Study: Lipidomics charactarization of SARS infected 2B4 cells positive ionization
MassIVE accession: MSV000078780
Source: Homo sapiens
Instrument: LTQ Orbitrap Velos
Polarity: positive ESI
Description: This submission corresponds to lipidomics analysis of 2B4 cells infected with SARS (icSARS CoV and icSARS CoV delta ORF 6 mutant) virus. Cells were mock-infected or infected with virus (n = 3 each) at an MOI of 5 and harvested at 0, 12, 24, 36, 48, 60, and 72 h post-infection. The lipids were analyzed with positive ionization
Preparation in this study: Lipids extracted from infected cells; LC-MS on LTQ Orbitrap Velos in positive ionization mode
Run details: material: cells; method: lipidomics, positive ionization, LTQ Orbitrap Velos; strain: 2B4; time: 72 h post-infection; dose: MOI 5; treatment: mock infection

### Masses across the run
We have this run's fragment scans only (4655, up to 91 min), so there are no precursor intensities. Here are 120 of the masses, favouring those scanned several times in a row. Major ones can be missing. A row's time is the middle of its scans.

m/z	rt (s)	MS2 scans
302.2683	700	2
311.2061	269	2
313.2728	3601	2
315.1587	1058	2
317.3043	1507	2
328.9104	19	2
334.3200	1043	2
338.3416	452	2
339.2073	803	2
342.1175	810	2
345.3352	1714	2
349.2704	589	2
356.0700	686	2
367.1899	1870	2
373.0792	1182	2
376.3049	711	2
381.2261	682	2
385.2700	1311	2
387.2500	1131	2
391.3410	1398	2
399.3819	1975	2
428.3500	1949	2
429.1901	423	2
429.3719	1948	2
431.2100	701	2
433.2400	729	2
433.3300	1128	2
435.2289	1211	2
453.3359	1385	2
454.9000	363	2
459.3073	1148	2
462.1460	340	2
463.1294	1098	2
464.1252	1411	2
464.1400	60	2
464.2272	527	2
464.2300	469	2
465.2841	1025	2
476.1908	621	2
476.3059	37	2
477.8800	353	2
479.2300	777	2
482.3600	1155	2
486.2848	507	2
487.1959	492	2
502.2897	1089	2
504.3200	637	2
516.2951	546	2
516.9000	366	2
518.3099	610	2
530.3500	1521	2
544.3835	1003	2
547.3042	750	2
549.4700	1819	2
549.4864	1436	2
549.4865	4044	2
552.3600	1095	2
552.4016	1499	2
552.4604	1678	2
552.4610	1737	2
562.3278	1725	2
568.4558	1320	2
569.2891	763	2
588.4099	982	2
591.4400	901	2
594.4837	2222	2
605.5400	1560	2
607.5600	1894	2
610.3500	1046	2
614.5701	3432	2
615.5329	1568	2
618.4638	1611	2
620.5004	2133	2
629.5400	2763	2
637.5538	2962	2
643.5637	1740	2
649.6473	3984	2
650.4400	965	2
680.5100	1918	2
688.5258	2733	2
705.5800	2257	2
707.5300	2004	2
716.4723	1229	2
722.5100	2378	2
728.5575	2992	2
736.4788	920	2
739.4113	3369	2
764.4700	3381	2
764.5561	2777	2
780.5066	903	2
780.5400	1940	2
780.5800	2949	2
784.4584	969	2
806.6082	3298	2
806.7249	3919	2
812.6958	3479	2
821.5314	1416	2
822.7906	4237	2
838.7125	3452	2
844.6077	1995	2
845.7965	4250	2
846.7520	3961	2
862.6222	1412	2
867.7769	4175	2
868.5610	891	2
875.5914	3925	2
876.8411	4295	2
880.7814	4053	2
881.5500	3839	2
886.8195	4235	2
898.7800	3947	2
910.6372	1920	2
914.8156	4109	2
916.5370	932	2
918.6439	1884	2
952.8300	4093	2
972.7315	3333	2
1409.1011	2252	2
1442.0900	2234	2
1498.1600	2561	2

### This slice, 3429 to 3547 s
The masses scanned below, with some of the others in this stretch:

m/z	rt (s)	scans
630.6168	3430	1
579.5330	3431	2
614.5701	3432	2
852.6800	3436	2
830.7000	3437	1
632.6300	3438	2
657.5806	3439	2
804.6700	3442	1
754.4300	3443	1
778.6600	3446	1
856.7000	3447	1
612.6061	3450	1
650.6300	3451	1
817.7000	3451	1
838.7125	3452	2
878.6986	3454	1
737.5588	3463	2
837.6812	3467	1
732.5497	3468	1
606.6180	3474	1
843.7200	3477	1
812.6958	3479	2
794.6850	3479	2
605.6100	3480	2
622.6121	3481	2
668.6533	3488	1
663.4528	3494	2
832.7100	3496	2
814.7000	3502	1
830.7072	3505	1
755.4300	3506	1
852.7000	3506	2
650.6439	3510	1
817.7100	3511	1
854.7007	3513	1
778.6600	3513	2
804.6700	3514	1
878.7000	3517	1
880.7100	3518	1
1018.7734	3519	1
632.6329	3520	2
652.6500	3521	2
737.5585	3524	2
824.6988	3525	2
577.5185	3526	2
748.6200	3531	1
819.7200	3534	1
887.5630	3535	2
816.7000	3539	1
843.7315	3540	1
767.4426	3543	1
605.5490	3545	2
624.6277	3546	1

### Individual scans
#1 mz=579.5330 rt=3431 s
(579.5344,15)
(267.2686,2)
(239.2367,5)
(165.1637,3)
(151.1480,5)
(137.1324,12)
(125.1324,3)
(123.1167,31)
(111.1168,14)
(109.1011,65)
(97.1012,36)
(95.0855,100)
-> Ion formula probably C37H71O4+.

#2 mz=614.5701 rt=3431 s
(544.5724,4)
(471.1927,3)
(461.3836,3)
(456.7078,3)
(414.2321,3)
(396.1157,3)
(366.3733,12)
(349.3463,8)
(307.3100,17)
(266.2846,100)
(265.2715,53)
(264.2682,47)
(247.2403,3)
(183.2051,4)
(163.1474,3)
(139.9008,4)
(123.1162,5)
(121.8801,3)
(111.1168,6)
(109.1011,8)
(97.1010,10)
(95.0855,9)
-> Ion formula probably C37H76NO5+. A better scan would help confirm this.

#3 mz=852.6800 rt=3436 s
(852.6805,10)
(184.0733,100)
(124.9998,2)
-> Likely the lipid PC O-42:4 (C50H94NO7P, [M+H]+).

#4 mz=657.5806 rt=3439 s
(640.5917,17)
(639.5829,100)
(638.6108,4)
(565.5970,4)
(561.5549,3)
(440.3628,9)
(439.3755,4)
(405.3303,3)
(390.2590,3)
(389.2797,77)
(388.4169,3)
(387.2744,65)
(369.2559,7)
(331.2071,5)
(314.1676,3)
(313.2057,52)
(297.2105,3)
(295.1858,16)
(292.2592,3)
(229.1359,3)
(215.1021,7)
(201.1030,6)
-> Ion formula probably C43H77O4+. Some main peaks are unassigned, so the spectrum may be mixed.

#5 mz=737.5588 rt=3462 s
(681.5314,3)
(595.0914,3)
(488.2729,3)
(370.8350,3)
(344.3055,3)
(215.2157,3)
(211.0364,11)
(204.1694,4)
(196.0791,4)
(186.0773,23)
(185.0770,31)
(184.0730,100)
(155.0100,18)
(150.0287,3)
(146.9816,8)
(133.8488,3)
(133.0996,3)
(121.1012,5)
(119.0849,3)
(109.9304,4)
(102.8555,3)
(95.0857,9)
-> Fragments: 211.0364 C6H12O6P+, 184.0730 C5H15NO4P+, 155.0100 C3H8O5P+, 121.1012 C9H13+, 95.0857 C7H11+. Likely the lipid SM 37:5;O2 (C42H77N2O6P, [M+H]+).

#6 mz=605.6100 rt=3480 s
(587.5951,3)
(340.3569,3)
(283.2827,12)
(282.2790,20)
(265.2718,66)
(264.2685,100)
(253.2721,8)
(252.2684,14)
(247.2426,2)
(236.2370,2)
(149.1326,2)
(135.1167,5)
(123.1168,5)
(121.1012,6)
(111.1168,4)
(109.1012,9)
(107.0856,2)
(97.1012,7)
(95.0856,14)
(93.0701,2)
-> Small ions: 135.1167 C10H15+, 121.1012 C9H13+, 109.1012 C8H13+, 97.1012 C7H13+, 95.0856 C7H11+. Formula: undetermined. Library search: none.

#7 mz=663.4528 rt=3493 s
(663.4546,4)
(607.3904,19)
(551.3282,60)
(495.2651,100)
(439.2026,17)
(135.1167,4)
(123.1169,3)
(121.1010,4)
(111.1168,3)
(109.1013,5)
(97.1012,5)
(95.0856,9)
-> Neutral losses: C4H8 to 607.3904. Likely Tris(2,4-di-tert-butylphenyl)phosphate, CC(C)(C)c1ccc(OP(=O)(Oc2ccc(C(C)(C)C)cc2C(C)(C)C)Oc2ccc(C(C)(C)C)cc2C(C)(C)C)c(C(C)(C)C)c1 or a close isomer (C42H63O4P, [M+H]+). Likely class: Organic phosphoric acids and derivatives.
Candidates for C42H63O4P [M+H]+, with the chance of each:
- Tris(2,4-di-tert-butylphenyl)phosphate, CC(C)(C)c1ccc(OP(=O)(Oc2ccc(C(C)(C)C)cc2C(C)(C)C)Oc2ccc(C(C)(C)C)cc2C(C)(C)C)c(C(C)(C)C)c1, p=39%
- tris(3,5-ditert-butylphenyl) phosphate, CC(C)(C)c1cc(OP(=O)(Oc2cc(C(C)(C)C)cc(C(C)(C)C)c2)Oc2cc(C(C)(C)C)cc(C(C)(C)C)c2)cc(C(C)(C)C)c1, p=4%
- something else, p=57%

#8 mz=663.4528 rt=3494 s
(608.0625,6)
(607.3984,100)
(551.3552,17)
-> The ion is C42H64O4P+. A better scan would help confirm this. Some main peaks are unassigned, so the spectrum may be mixed.

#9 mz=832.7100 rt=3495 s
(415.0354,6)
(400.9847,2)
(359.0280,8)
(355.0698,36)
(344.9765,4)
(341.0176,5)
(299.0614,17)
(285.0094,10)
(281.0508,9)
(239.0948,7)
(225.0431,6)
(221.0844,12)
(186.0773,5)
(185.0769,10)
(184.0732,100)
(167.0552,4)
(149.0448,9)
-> Reads as siloxane background ion.

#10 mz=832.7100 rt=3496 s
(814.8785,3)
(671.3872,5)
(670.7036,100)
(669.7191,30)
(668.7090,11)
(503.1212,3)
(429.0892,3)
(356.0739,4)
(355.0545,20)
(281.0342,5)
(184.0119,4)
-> Reads as siloxane background ion. A better scan would help confirm this.

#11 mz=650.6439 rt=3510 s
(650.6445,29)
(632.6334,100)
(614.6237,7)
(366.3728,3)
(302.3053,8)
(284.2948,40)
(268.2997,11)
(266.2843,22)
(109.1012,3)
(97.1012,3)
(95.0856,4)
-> Neutral losses: H2O to 632.6334. Tentatively the lipid Cer 42:1;O2 (C42H83NO3, [M+H]+).

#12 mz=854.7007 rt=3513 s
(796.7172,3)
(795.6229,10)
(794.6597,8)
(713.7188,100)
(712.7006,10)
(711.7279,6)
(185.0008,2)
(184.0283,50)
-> Ion formula probably C50H97NO7P+. A better scan would help confirm this.

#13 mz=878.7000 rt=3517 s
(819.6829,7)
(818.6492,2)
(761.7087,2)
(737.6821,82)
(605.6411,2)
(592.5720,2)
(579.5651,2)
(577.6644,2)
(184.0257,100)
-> Neutral losses: C2H8NO4P to 737.6821. Ion formula probably C52H97NO7P+. A better scan would help confirm this.

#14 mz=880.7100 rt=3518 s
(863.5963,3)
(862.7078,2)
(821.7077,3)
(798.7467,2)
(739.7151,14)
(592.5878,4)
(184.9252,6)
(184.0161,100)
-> Ion formula probably C52H99NO7P+. A better scan would help confirm this.

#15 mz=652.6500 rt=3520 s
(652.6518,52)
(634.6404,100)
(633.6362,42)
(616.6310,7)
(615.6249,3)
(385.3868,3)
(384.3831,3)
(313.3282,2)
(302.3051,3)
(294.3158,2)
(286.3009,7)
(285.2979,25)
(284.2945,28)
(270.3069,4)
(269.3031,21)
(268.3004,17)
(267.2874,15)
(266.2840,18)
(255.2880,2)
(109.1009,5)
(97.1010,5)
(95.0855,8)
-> Neutral losses: H2O to 634.6404. Ion formula probably C42H84NO3+. What was isolated is the M+2 isotope of that ion.

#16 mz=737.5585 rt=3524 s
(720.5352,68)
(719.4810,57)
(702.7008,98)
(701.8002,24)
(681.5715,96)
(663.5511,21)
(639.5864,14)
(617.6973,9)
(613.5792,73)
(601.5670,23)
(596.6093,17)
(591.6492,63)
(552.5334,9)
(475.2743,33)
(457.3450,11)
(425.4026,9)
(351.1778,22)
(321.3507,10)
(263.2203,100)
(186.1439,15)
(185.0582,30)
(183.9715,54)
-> Neutral losses: NH3 to 720.5352. Ion formula probably C42H78N2O6P+. A better scan would help confirm this.

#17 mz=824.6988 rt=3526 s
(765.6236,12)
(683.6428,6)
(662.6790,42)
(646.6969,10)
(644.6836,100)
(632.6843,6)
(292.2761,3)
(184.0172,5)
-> Neutral losses: C3H9N to 765.6236. Likely the lipid HexCer 43:2;O2 (C49H93NO8, [M+H]+). A better scan would help confirm this.

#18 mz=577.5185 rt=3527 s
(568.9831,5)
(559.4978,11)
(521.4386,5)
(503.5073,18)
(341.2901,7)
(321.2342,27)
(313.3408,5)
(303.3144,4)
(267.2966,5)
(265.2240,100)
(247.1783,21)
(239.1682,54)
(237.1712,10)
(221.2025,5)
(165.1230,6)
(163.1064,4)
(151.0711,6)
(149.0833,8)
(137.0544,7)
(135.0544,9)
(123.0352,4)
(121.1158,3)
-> The ion is C37H69O4+. A better scan would help confirm this. Some main peaks are unassigned, so the spectrum may be mixed.

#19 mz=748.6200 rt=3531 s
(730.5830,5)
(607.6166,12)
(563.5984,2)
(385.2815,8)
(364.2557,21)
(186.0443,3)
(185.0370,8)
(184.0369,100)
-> Ion formula probably C42H87NO7P+. Likely class: Glycerophospholipids. A better scan would help confirm this.

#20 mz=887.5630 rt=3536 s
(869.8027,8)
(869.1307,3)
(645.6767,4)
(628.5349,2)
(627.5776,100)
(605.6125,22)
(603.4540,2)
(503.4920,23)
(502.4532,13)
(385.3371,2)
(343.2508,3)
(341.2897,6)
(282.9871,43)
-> The ion is C45H85NaO13P+. A better scan would help confirm this.

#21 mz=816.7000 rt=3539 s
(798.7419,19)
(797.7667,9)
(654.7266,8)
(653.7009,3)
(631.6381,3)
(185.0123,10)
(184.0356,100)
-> Ion formula probably C47H96N2O6P+. What was isolated is the M+1 isotope of that ion.

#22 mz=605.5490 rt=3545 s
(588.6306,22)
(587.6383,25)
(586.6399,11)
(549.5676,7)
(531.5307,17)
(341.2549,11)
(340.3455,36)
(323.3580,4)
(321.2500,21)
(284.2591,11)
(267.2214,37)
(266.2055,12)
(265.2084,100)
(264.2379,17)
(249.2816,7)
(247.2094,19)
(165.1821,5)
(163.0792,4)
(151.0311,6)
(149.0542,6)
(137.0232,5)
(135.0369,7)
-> The ion is C39H73O4+. A better scan would help confirm this. Some main peaks are unassigned, so the spectrum may be mixed.

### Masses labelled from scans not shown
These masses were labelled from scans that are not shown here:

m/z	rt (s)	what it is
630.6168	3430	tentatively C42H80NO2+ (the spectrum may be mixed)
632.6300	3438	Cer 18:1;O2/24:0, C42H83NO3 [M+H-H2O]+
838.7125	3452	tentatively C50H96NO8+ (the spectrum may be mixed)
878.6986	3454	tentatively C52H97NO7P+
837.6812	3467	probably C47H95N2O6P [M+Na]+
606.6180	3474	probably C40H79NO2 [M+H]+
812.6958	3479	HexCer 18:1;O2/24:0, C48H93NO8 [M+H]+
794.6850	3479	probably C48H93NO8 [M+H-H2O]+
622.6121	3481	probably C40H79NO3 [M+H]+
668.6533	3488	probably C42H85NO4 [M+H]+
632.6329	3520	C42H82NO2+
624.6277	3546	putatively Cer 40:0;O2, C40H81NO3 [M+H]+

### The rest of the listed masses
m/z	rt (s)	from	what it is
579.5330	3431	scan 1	tentatively C37H71O4+
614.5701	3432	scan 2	tentatively C37H76NO5+
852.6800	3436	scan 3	likely PC O-42:4, C50H94NO7P [M+H]+
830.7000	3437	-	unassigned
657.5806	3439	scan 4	tentatively C43H77O4+ (the spectrum may be mixed)
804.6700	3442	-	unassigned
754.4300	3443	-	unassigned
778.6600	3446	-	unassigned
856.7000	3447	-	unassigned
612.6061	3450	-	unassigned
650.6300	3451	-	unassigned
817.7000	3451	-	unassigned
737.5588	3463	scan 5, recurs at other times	likely SM 37:5;O2, C42H77N2O6P [M+H]+ (perhaps background, or a peak's tail)
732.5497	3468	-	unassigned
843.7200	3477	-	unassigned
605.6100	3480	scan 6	unassigned
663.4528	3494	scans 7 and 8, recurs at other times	likely Tris(2,4-di-tert-butylphenyl)phosphate or an isomer, C42H63O4P [M+H]+, usually a lab contaminant (perhaps background, or a peak's tail)
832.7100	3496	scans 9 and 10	probably a siloxane background ion
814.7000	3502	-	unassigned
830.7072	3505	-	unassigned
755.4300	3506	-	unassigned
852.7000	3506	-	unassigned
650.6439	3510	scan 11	tentatively Cer 42:1;O2, C42H83NO3 [M+H]+
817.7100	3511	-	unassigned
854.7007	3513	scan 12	tentatively C50H97NO7P+
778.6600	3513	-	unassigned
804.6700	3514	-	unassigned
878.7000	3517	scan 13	tentatively C52H97NO7P+
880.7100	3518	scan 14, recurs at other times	tentatively C52H99NO7P+ (perhaps background, or a peak's tail)
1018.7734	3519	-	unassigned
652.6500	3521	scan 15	perhaps an isotope peak of C42H84NO3+
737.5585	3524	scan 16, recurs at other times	tentatively C42H78N2O6P+ (perhaps background, or a peak's tail)
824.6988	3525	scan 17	likely HexCer 43:2;O2, C49H93NO8 [M+H]+
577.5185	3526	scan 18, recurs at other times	probably C37H69O4+ (the spectrum may be mixed) (perhaps background, or a peak's tail)
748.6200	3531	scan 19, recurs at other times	tentatively C42H87NO7P+ (perhaps background, or a peak's tail)
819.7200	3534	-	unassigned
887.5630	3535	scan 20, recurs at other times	probably C45H85NaO13P+ (perhaps background, or a peak's tail)
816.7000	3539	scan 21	perhaps an isotope peak of C47H96N2O6P+
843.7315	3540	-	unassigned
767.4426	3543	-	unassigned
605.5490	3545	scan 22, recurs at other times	probably C39H73O4+ (the spectrum may be mixed) (perhaps background, or a peak's tail)